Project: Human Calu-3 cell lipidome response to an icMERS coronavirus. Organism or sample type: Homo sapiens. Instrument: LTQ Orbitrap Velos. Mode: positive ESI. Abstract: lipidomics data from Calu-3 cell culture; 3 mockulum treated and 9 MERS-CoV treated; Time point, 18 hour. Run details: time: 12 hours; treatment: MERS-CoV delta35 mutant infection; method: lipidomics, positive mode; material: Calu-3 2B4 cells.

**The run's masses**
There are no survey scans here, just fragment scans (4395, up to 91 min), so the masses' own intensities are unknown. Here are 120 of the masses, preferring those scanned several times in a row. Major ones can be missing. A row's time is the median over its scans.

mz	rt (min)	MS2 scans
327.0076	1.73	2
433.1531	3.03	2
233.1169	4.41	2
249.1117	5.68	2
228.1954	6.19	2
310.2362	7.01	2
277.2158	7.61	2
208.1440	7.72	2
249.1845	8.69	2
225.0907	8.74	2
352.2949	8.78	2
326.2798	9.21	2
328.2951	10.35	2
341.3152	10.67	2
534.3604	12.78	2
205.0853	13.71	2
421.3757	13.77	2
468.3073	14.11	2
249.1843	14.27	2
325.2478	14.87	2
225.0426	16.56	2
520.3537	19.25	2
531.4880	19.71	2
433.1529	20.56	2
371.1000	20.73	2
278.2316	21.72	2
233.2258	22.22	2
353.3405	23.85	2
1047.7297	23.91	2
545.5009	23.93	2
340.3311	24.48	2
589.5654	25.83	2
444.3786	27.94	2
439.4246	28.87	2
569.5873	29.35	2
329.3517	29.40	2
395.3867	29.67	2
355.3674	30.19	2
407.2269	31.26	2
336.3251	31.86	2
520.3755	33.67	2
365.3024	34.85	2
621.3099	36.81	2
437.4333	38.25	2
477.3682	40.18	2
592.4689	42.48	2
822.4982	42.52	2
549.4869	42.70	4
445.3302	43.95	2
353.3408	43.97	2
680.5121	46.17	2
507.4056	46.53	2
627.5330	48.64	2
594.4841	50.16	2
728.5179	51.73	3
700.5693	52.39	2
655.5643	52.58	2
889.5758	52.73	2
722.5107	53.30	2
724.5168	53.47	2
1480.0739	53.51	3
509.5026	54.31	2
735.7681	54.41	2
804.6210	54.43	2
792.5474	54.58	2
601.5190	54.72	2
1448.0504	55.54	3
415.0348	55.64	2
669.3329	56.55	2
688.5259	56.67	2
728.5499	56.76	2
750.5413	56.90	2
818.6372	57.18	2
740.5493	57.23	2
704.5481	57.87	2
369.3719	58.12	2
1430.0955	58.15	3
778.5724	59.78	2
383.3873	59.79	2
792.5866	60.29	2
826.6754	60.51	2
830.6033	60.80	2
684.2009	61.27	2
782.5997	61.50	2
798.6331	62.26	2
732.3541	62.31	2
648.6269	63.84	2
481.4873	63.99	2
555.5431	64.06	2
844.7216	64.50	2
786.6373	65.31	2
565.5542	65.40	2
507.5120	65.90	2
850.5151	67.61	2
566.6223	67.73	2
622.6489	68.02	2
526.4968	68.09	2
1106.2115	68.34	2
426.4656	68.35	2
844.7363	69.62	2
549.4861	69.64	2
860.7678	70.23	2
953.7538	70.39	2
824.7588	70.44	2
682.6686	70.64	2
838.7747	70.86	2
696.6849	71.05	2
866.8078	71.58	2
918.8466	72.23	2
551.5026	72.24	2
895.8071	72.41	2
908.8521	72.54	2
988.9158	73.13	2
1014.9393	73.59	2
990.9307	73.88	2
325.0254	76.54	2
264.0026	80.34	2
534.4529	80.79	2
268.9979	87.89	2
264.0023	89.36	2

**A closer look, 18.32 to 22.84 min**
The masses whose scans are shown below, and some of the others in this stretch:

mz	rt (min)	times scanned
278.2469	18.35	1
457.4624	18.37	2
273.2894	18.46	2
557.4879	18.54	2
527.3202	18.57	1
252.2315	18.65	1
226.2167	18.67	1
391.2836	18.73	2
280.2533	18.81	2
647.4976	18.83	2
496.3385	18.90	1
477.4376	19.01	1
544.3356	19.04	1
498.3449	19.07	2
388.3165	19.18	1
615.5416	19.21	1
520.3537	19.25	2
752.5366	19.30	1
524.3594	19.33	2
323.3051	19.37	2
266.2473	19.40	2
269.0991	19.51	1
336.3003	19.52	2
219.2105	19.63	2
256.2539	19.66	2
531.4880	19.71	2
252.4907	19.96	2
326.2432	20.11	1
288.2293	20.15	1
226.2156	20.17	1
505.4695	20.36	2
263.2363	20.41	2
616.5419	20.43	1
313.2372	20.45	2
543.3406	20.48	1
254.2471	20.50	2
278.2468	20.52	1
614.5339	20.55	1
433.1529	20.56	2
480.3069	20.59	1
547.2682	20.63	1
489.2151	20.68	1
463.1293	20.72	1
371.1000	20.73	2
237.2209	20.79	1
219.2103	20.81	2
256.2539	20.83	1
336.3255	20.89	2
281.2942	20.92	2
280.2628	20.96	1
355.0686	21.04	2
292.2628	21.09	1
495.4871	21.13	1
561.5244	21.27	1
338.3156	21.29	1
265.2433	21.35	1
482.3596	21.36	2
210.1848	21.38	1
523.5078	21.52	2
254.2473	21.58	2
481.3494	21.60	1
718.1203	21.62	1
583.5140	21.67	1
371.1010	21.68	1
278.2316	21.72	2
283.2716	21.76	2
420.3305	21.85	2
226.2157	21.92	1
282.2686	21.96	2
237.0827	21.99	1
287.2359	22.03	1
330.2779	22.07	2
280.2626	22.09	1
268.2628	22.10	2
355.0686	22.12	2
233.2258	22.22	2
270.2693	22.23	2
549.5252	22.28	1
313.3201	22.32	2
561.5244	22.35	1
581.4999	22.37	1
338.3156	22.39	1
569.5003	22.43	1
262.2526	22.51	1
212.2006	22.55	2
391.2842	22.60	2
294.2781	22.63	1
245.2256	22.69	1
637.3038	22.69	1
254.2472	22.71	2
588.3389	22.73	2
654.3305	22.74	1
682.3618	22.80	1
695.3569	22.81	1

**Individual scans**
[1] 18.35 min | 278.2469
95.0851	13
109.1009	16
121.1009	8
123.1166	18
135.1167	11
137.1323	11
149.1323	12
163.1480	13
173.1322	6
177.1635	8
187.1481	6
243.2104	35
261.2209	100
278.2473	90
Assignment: The ion is C18H32NO+. Estimated probability 0.98.
Assigned peaks: 95.0851 = C7H11+ loss of C11H21NO; 109.1009 = C8H13+ loss of C10H19NO; 121.1009 = C9H13+ loss of C9H19NO; 123.1166 = C9H15+ loss of C9H17NO; 135.1167 = C10H15+ loss of C8H17NO; 137.1323 = C10H17+ loss of C8H15NO; 149.1323 = C11H17+ loss of C7H15NO; 163.1480 = C12H19+ loss of C6H13NO; 177.1635 = C13H21+ loss of C5H11NO; 243.2104 = C18H27+ loss of H2O + NH3; 261.2209 = C18H29O+ loss of NH3; 278.2473 = C18H32NO+ precursor

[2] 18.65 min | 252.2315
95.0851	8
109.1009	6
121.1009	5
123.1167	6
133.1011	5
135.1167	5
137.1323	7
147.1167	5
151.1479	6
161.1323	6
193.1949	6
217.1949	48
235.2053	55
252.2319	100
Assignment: The ion is C16H30NO+. Estimated probability 0.98.
Assigned peaks: 95.0851 = C7H11+ loss of C9H19NO; 109.1009 = C8H13+ loss of C8H17NO; 121.1009 = C9H13+ loss of C7H17NO; 123.1167 = C9H15+ loss of C7H15NO; 133.1011 = C10H13+; 135.1167 = C10H15+ loss of C6H15NO; 137.1323 = C10H17+ loss of C6H13NO; 151.1479 = C11H19+ loss of C5H11NO; 193.1949 = C14H25+ loss of C2H5NO; 217.1949 = C16H25+ loss of H2O + NH3; 235.2053 = C16H27O+ loss of NH3; 252.2319 = C16H30NO+ precursor

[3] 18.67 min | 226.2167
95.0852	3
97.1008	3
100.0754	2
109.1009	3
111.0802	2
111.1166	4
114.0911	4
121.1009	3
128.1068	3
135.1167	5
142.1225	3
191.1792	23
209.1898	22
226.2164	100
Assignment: The ion is C14H28NO+. Estimated probability 0.92.
Assigned peaks: 95.0852 = C7H11+ loss of C7H17NO; 97.1008 = C7H13+ loss of C7H15NO; 100.0754 = C5H10NO+ loss of C9H18; 109.1009 = C8H13+ loss of C6H15NO; 111.0802 = C7H11O+ loss of C7H17N; 111.1166 = C8H15+ loss of C6H13NO; 114.0911 = C6H12NO+ loss of C8H16; 121.1009 = C9H13+; 128.1068 = C7H14NO+ loss of C7H14; 142.1225 = C8H16NO+ loss of C6H12; 191.1792 = C14H23+ loss of H2O + NH3; 209.1898 = C14H25O+ loss of NH3; 226.2164 = C14H28NO+ precursor

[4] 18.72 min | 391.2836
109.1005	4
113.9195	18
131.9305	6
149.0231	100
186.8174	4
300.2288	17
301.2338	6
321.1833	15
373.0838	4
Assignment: The ion is C24H39O4+. Estimated probability 0.91.
Possible structures for C24H38O4 [M+H]+ (probability): Dioctyl Phthalate, CCCCCCCCOC(=O)c1ccccc1C(=O)OCCCCCCCC 0.08; Di-n-2-propylpentylphthalate, CCCC(CCC)COC(=O)c1ccccc1C(=O)OCC(CCC)CCC 0.07; Diisooctyl phthalate, CC(C)CCCCCOC(=O)c1ccccc1C(=O)OCCCCCC(C)C 0.07; something else 0.78
Assigned peaks: 109.1005 = C8H13+; 149.0231 = C8H5O3+

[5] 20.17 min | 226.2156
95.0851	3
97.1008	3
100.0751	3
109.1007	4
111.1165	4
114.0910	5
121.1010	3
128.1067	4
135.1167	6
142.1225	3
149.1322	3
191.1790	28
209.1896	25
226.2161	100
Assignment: The ion is C14H28NO+. Estimated probability 0.92. Class: Fatty Acyls.
Assigned peaks: 95.0851 = C7H11+ loss of C7H17NO; 97.1008 = C7H13+ loss of C7H15NO; 100.0751 = C5H10NO+ loss of C9H18; 109.1007 = C8H13+ loss of C6H15NO; 111.1165 = C8H15+ loss of C6H13NO; 114.0910 = C6H12NO+ loss of C8H16; 121.1010 = C9H13+; 128.1067 = C7H14NO+ loss of C7H14; 142.1225 = C8H16NO+ loss of C6H12; 149.1322 = C11H17+; 191.1790 = C14H23+ loss of H2O + NH3; 209.1896 = C14H25O+ loss of NH3; 226.2161 = C14H28NO+ precursor

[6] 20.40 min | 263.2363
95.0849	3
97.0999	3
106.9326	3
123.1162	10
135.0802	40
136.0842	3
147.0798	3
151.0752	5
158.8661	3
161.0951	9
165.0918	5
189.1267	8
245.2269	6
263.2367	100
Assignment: The ion is C18H31O+. Estimated probability 0.93.
Assigned peaks: 95.0849 = C7H11+ loss of C11H20O; 123.1162 = C9H15+ loss of C9H16O; 135.0802 = C9H11O+ loss of C9H20; 245.2269 = C18H29+ loss of H2O; 263.2367 = C18H31O+ precursor

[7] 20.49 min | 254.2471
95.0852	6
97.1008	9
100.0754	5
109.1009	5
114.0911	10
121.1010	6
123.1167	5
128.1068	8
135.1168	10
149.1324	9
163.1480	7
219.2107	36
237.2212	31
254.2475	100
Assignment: Likely formula C16H31NO ([M+H]+, ion C16H32NO+). Estimated probability 0.91. Class: Fatty Acyls.
Assigned peaks: 95.0852 = C7H11+ loss of C9H21NO; 97.1008 = C7H13+ loss of C9H19NO; 100.0754 = C5H10NO+ loss of C11H22; 109.1009 = C8H13+ loss of C8H19NO; 114.0911 = C6H12NO+ loss of C10H20; 121.1010 = C9H13+; 123.1167 = C9H15+ loss of C7H17NO; 128.1068 = C7H14NO+ loss of C9H18; 135.1168 = C10H15+; 219.2107 = C16H27+ loss of H2O + NH3; 237.2212 = C16H29O+ loss of NH3; 254.2475 = C16H32NO+ precursor

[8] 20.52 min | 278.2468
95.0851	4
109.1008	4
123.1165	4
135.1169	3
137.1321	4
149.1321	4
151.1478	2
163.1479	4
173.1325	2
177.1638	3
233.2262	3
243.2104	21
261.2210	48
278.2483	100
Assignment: The ion is C18H32NO+. Estimated probability 0.99.
Assigned peaks: 95.0851 = C7H11+ loss of C11H21NO; 109.1008 = C8H13+ loss of C10H19NO; 123.1165 = C9H15+ loss of C9H17NO; 135.1169 = C10H15+ loss of C8H17NO; 137.1321 = C10H17+ loss of C8H15NO; 149.1321 = C11H17+ loss of C7H15NO; 151.1478 = C11H19+ loss of C7H13NO; 163.1479 = C12H19+ loss of C6H13NO; 177.1638 = C13H21+ loss of C5H11NO; 233.2262 = C17H29+ loss of CH3NO; 243.2104 = C18H27+ loss of H2O + NH3; 261.2210 = C18H29O+ loss of NH3; 278.2483 = C18H32NO+ precursor

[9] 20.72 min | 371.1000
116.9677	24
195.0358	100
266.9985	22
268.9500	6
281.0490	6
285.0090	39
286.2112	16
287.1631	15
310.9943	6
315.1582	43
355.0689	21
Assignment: Reads as siloxane background ion. Estimated probability 0.95.

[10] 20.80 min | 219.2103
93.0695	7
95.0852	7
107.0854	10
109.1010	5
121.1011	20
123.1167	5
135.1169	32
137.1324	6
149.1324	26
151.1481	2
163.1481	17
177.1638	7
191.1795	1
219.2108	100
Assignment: The ion is C16H27+. Estimated probability 1.00.
Assigned peaks: 93.0695 = C7H9+ loss of C9H18; 95.0852 = C7H11+ loss of C9H16; 107.0854 = C8H11+ loss of C8H16; 109.1010 = C8H13+ loss of C8H14; 121.1011 = C9H13+ loss of C7H14; 123.1167 = C9H15+ loss of C7H12; 135.1169 = C10H15+ loss of C6H12; 137.1324 = C10H17+ loss of C6H10; 149.1324 = C11H17+ loss of C5H10; 151.1481 = C11H19+ loss of C5H8; 163.1481 = C12H19+ loss of C4H8; 177.1638 = C13H21+ loss of C3H6; 191.1795 = C14H23+ loss of C2H4; 219.2108 = C16H27+ precursor

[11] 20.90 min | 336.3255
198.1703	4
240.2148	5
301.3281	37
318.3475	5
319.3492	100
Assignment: The ion is C22H42NO+. This scan alone may not settle the call. Some main peaks are unassigned, so the spectrum may be mixed.

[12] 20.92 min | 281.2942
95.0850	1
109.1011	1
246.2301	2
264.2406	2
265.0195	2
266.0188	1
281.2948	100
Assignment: Ion formula probably C18H37N2+. Another ion of the same compound would help confirm this.

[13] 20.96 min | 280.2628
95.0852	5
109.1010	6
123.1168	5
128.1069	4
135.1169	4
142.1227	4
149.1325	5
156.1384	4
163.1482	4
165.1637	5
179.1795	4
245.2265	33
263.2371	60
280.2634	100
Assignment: The ion is C18H34NO+. Estimated probability 1.00.
Assigned peaks: 95.0852 = C7H11+ loss of C11H23NO; 109.1010 = C8H13+ loss of C10H21NO; 123.1168 = C9H15+ loss of C9H19NO; 128.1069 = C7H14NO+ loss of C11H20; 135.1169 = C10H15+ loss of C8H19NO; 142.1227 = C8H16NO+ loss of C10H18; 149.1325 = C11H17+ loss of C7H17NO; 156.1384 = C9H18NO+ loss of C9H16; 163.1482 = C12H19+ loss of C6H15NO; 165.1637 = C12H21+ loss of C6H13NO; 179.1795 = C13H23+ loss of C5H11NO; 245.2265 = C18H29+ loss of H2O + NH3; 263.2371 = C18H31O+ loss of NH3; 280.2634 = C18H34NO+ precursor

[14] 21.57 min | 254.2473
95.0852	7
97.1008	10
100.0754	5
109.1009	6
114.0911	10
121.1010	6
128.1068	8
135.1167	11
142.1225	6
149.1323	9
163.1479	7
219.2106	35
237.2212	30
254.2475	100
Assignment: Likely formula C16H31NO ([M+H]+, ion C16H32NO+). Estimated probability 0.91.
Assigned peaks: 95.0852 = C7H11+ loss of C9H21NO; 97.1008 = C7H13+ loss of C9H19NO; 100.0754 = C5H10NO+ loss of C11H22; 109.1009 = C8H13+ loss of C8H19NO; 114.0911 = C6H12NO+ loss of C10H20; 121.1010 = C9H13+; 128.1068 = C7H14NO+ loss of C9H18; 135.1167 = C10H15+; 142.1225 = C8H16NO+ loss of C8H16; 219.2106 = C16H27+ loss of H2O + NH3; 237.2212 = C16H29O+ loss of NH3; 254.2475 = C16H32NO+ precursor

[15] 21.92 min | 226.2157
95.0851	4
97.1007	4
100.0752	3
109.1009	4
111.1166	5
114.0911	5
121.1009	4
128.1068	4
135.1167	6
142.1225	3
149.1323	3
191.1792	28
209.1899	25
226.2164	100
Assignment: The ion is C14H28NO+. Estimated probability 0.92.
Assigned peaks: 95.0851 = C7H11+ loss of C7H17NO; 97.1007 = C7H13+ loss of C7H15NO; 100.0752 = C5H10NO+ loss of C9H18; 109.1009 = C8H13+ loss of C6H15NO; 111.1166 = C8H15+ loss of C6H13NO; 114.0911 = C6H12NO+ loss of C8H16; 121.1009 = C9H13+; 128.1068 = C7H14NO+ loss of C7H14; 142.1225 = C8H16NO+ loss of C6H12; 149.1323 = C11H17+; 191.1792 = C14H23+ loss of H2O + NH3; 209.1899 = C14H25O+ loss of NH3; 226.2164 = C14H28NO+ precursor

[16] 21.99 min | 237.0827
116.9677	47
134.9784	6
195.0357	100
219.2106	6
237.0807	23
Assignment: Reads as inorganic or metal-containing ion. Estimated probability 0.93.

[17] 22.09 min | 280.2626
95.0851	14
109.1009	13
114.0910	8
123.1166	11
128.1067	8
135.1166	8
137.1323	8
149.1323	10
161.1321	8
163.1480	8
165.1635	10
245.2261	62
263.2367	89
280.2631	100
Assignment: The ion is C18H34NO+. Estimated probability 1.00.
Assigned peaks: 95.0851 = C7H11+ loss of C11H23NO; 109.1009 = C8H13+ loss of C10H21NO; 114.0910 = C6H12NO+ loss of C12H22; 123.1166 = C9H15+ loss of C9H19NO; 128.1067 = C7H14NO+ loss of C11H20; 135.1166 = C10H15+ loss of C8H19NO; 137.1323 = C10H17+ loss of C8H17NO; 149.1323 = C11H17+ loss of C7H17NO; 163.1480 = C12H19+ loss of C6H15NO; 165.1635 = C12H21+ loss of C6H13NO; 245.2261 = C18H29+ loss of H2O + NH3; 263.2367 = C18H31O+ loss of NH3; 280.2631 = C18H34NO+ precursor

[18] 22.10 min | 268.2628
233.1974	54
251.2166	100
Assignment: The ion is C17H34NO+. This scan alone may not settle the call. Some main peaks are unassigned, so the spectrum may be mixed.

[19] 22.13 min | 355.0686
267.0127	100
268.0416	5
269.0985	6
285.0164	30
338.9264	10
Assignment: Reads as siloxane background ion. This scan alone may not settle the call. Estimated probability 0.93.

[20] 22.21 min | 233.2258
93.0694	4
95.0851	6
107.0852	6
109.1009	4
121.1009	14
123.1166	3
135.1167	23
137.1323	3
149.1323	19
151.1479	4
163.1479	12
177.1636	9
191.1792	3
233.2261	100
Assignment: The ion is C17H29+. Estimated probability 1.00.
Assigned peaks: 93.0694 = C7H9+ loss of C10H20; 95.0851 = C7H11+ loss of C10H18; 107.0852 = C8H11+ loss of C9H18; 109.1009 = C8H13+ loss of C9H16; 121.1009 = C9H13+ loss of C8H16; 123.1166 = C9H15+ loss of C8H14; 135.1167 = C10H15+ loss of C7H14; 137.1323 = C10H17+ loss of C7H12; 149.1323 = C11H17+ loss of C6H12; 151.1479 = C11H19+ loss of C6H10; 163.1479 = C12H19+ loss of C5H10; 177.1636 = C13H21+ loss of C4H8; 191.1792 = C14H23+ loss of C3H6; 233.2261 = C17H29+ precursor

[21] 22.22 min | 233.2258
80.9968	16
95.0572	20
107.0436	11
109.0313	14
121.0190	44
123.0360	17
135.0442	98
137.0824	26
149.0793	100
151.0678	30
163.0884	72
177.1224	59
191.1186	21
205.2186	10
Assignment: The ion is C17H29+. This scan alone may not settle the call. Some main peaks are unassigned, so the spectrum may be mixed.

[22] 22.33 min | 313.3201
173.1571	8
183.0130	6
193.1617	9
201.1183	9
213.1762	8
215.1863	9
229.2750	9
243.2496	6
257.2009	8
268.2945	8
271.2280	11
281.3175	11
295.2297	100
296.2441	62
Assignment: Ion formula probably C19H41N2O+. This scan alone may not settle the call. Some main peaks are unassigned, so the spectrum may be mixed.

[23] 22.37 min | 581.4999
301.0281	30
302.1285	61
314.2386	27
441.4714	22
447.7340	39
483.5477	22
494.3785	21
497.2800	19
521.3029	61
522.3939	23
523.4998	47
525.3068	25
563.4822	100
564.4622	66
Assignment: Ion formula probably C36H66N2NaO2+. Another ion of the same compound would help confirm this.

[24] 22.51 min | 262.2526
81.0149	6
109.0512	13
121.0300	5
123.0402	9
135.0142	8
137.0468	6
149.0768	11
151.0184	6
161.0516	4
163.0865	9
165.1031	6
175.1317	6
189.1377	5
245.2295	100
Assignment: The ion is C18H32N+. This scan alone may not settle the call.

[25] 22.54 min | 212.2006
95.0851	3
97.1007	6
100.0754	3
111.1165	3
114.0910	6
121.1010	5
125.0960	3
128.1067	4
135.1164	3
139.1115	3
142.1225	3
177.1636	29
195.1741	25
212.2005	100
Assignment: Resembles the [M+H]+ spectrum of delta-Tridecalactone (CCCCCCCCC1CCCC(=O)O1, m/z 213.1849); the precursor differs by +HN -O. Formula C13H25NO, [M+H]+. Suggests O replaced by NH (such as acid to amide). Treat the relationship as a lead only.
Assigned peaks: 95.0851 = C7H11+ loss of C6H15NO; 97.1007 = C7H13+ loss of C6H13NO; 100.0754 = C5H10NO+ loss of C8H16; 111.1165 = C8H15+ loss of C5H11NO; 114.0910 = C6H12NO+ loss of C7H14; 125.0960 = C8H13O+ loss of C5H13N; 128.1067 = C7H14NO+ loss of C6H12; 135.1164 = C10H15+; 139.1115 = C9H15O+ loss of C4H11N; 142.1225 = C8H16NO+ loss of C5H10; 177.1636 = C13H21+ loss of H2O + NH3; 195.1741 = C13H23O+ loss of NH3; 212.2005 = C13H26NO+ precursor

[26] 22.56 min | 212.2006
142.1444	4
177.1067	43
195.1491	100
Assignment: The ion is C13H26NO+. This scan alone may not settle the call. Some main peaks are unassigned, so the spectrum may be mixed.

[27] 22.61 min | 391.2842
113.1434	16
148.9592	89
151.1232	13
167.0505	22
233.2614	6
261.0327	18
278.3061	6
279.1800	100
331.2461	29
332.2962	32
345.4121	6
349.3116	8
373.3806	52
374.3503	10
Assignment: Ion formula probably C24H39O4+. This scan alone may not settle the call. Some main peaks are unassigned, so the spectrum may be mixed.

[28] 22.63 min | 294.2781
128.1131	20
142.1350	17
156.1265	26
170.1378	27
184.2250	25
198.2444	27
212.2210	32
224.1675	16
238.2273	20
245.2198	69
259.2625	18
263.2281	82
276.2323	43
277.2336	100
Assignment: The ion is C19H36NO+. This scan alone may not settle the call. Some main peaks are unassigned, so the spectrum may be mixed.

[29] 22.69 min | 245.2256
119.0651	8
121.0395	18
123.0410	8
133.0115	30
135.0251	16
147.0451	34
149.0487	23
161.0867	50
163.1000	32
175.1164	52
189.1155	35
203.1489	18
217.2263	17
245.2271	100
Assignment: The ion is C18H29+. This scan alone may not settle the call. Some main peaks are unassigned, so the spectrum may be mixed.

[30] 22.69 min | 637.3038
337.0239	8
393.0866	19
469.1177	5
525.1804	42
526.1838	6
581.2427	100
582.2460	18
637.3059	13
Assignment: Ion formula probably C33H51O8P2+. Estimated probability 0.58.
Possible structures for C33H50O8P2 [M+H]+ (probability): CC(C)(C)c1ccc(OP2(=O)OCC3(CO2)COP(=O)(Oc2ccc(C(C)(C)C)cc2C(C)(C)C)OC3)c(C(C)(C)C)c1 0.29; something else 0.71
Assigned peaks: 337.0239 = C11H15O8P2+; 393.0866 = C15H23O8P2+; 469.1177 = C21H27O8P2+ loss of C12H24; 525.1804 = C25H35O8P2+ loss of C8H16; 581.2427 = C29H43O8P2+ loss of C4H8; 637.3059 = C33H51O8P2+ precursor

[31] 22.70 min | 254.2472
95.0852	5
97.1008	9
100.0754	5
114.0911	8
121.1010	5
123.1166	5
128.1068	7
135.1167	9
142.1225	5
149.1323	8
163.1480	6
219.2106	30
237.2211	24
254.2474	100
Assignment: Likely formula C16H31NO ([M+H]+, ion C16H32NO+). Estimated probability 0.91. Class: Fatty Acyls.
Assigned peaks: 95.0852 = C7H11+ loss of C9H21NO; 97.1008 = C7H13+ loss of C9H19NO; 100.0754 = C5H10NO+ loss of C11H22; 114.0911 = C6H12NO+ loss of C10H20; 121.1010 = C9H13+; 123.1166 = C9H15+ loss of C7H17NO; 128.1068 = C7H14NO+ loss of C9H18; 135.1167 = C10H15+; 142.1225 = C8H16NO+ loss of C8H16; 219.2106 = C16H27+ loss of H2O + NH3; 237.2211 = C16H29O+ loss of NH3; 254.2474 = C16H32NO+ precursor

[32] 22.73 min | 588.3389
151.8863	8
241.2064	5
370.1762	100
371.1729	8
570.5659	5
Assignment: Likely CC(C)(C)c1cc(Cn2c(=O)[nH]c(=O)n(Cc3cc(C(C)(C)C)c(O)c(C(C)(C)C)c3)c2=O)cc(C(C)(C)C)c1O (C33H47N3O5, [M+Na]+). Estimated probability 0.71. Class: Benzene and substituted derivatives. This scan alone may not settle the call.
Possible structures for C33H47N3O5 [M+Na]+ (probability): CC(C)(C)c1cc(Cn2c(=O)[nH]c(=O)n(Cc3cc(C(C)(C)C)c(O)c(C(C)(C)C)c3)c2=O)cc(C(C)(C)C)c1O 0.71; something else 0.29
Assigned peaks: 371.1729 = C22H24N2NaO2+

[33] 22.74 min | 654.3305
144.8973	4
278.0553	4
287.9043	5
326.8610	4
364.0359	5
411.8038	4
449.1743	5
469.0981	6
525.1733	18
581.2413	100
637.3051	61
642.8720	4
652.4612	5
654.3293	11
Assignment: [M+NH4]+ of C33H50O8P2; a weak lead is CC(C)(C)c1ccc(OP2(=O)OCC3(CO2)COP(=O)(Oc2ccc(C(C)(C)C)cc2C(C)(C)C)OC3)c(C(C)(C)C)c1 or something close to it. Estimated probability 0.51.
Possible structures for C33H50O8P2 [M+NH4]+ (probability): CC(C)(C)c1ccc(OP2(=O)OCC3(CO2)COP(=O)(Oc2ccc(C(C)(C)C)cc2C(C)(C)C)OC3)c(C(C)(C)C)c1 0.39; something else 0.61
Assigned peaks: 278.0553 = C6H18NO7P2+; 581.2413 = C29H43O8P2+ loss of C4H11N; 637.3051 = C33H51O8P2+ loss of NH3; 654.3293 = C33H54NO8P2+ precursor

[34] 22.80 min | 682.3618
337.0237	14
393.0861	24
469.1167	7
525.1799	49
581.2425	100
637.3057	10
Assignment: Formula candidates: C44H48N3O4+, score 0.15. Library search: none.

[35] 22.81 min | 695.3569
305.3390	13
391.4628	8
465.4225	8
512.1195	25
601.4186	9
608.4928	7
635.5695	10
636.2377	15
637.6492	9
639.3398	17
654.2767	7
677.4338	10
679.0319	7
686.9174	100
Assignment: Ion formula probably C35H57N2O8P2+. Another ion of the same compound would help confirm this. Some main peaks are unassigned, so the spectrum may be mixed.

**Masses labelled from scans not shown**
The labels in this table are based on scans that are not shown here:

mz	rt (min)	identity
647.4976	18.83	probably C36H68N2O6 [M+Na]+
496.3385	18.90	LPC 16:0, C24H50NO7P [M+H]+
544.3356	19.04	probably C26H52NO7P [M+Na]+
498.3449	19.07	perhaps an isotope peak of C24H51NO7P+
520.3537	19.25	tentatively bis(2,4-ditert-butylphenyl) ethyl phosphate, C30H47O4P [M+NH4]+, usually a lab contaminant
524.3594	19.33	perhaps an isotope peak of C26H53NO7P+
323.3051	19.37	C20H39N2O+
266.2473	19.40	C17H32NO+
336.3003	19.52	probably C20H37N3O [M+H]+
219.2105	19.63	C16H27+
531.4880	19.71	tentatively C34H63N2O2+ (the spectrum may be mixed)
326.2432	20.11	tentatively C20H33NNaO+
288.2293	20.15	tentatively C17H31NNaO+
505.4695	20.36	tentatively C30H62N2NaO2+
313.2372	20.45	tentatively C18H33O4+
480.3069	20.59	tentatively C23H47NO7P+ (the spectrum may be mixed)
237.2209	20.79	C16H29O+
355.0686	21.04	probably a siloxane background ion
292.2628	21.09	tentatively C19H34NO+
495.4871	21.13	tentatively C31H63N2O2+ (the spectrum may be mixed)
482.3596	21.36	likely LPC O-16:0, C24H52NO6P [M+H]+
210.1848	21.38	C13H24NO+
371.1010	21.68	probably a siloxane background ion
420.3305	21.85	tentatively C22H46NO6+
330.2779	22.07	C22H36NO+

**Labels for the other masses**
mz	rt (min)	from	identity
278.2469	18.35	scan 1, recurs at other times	C18H32NO+ (perhaps background, or a peak's tail)
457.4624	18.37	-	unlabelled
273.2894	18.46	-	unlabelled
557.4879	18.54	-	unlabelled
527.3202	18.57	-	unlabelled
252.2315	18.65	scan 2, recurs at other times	C16H30NO+ (perhaps background, or a peak's tail)
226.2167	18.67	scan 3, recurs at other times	C14H28NO+ (perhaps background, or a peak's tail)
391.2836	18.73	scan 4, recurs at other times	C24H39O4+ (perhaps background, or a peak's tail)
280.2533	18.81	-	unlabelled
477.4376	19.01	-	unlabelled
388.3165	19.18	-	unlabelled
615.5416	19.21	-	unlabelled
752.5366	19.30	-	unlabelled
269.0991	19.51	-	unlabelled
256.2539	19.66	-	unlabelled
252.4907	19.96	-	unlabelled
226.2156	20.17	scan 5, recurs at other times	C14H28NO+ (perhaps background, or a peak's tail)
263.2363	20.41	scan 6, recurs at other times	C18H31O+ (perhaps background, or a peak's tail)
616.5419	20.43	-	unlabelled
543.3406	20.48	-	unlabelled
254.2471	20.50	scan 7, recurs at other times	probably C16H31NO [M+H]+ (perhaps background, or a peak's tail)
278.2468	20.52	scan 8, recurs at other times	C18H32NO+ (perhaps background, or a peak's tail)
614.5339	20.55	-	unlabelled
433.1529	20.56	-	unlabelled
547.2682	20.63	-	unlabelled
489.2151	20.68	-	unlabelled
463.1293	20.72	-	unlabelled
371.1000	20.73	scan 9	probably a siloxane background ion
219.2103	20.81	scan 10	C16H27+
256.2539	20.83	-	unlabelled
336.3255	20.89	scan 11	probably C22H42NO+ (the spectrum may be mixed)
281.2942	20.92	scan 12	tentatively C18H37N2+
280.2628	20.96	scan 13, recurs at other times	C18H34NO+ (perhaps background, or a peak's tail)
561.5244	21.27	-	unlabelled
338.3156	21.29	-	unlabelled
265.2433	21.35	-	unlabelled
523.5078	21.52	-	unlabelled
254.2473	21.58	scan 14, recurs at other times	probably C16H31NO [M+H]+ (perhaps background, or a peak's tail)
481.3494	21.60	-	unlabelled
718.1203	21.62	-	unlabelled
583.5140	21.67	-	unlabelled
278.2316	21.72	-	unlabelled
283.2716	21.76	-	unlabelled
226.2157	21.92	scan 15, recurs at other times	C14H28NO+ (perhaps background, or a peak's tail)
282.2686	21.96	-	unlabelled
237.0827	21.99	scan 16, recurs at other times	probably an inorganic or metal-containing ion (perhaps background, or a peak's tail)
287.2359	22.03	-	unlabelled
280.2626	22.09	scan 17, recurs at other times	C18H34NO+ (perhaps background, or a peak's tail)
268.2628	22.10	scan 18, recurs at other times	probably C17H34NO+ (the spectrum may be mixed) (perhaps background, or a peak's tail)
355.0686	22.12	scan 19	probably a siloxane background ion
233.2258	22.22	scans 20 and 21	C17H29+
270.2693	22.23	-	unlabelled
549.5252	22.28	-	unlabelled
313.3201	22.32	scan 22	tentatively C19H41N2O+ (the spectrum may be mixed)
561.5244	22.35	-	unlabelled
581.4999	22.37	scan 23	tentatively C36H66N2NaO2+
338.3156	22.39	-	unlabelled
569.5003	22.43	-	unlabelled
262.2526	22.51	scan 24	probably C18H32N+
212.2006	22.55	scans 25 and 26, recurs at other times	probably C13H25NO [M+H]+ (perhaps background, or a peak's tail)
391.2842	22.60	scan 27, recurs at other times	tentatively C24H39O4+ (the spectrum may be mixed) (perhaps background, or a peak's tail)
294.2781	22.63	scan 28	probably C19H36NO+ (the spectrum may be mixed)
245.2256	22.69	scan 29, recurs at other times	probably C18H29+ (the spectrum may be mixed) (perhaps background, or a peak's tail)
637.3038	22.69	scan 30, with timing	probably [M+H]+ of the molecule that gives 654.3305 (C33H50O8P2), usually a lab contaminant
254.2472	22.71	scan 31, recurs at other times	probably C16H31NO [M+H]+ (perhaps background, or a peak's tail)
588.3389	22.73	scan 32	likely CC(C)(C)c1cc(Cn2c(=O)[nH]c(=O)n(Cc3cc(C(C)(C)C)c(O)c(C(C)(C)C)c3)c2=O)cc(C(C)(C)C)c1O, C33H47N3O5 [M+Na]+, usually a lab contaminant
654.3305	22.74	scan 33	tentatively CC(C)(C)c1ccc(OP2(=O)OCC3(CO2)COP(=O)(Oc2ccc(C(C)(C)C)cc2C(C)(C)C)OC3)c(C(C)(C)C)c1 or an isomer, C33H50O8P2 [M+NH4]+, usually a lab contaminant
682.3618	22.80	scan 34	unlabelled
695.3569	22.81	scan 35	tentatively C35H57N2O8P2+ (the spectrum may be mixed)

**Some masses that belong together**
- At 22.74 min, 2 masses probably come from one molecule, tentatively CC(C)(C)c1ccc(OP2(=O)OCC3(CO2)COP(=O)(Oc2ccc(C(C)(C)C)cc2C(C)(C)C)OC3)c(C(C)(C)C)c1 or an isomer (C33H50O8P2), usually a lab contaminant: 654.3305 [M+NH4]+ and 637.3038 [M+H]+.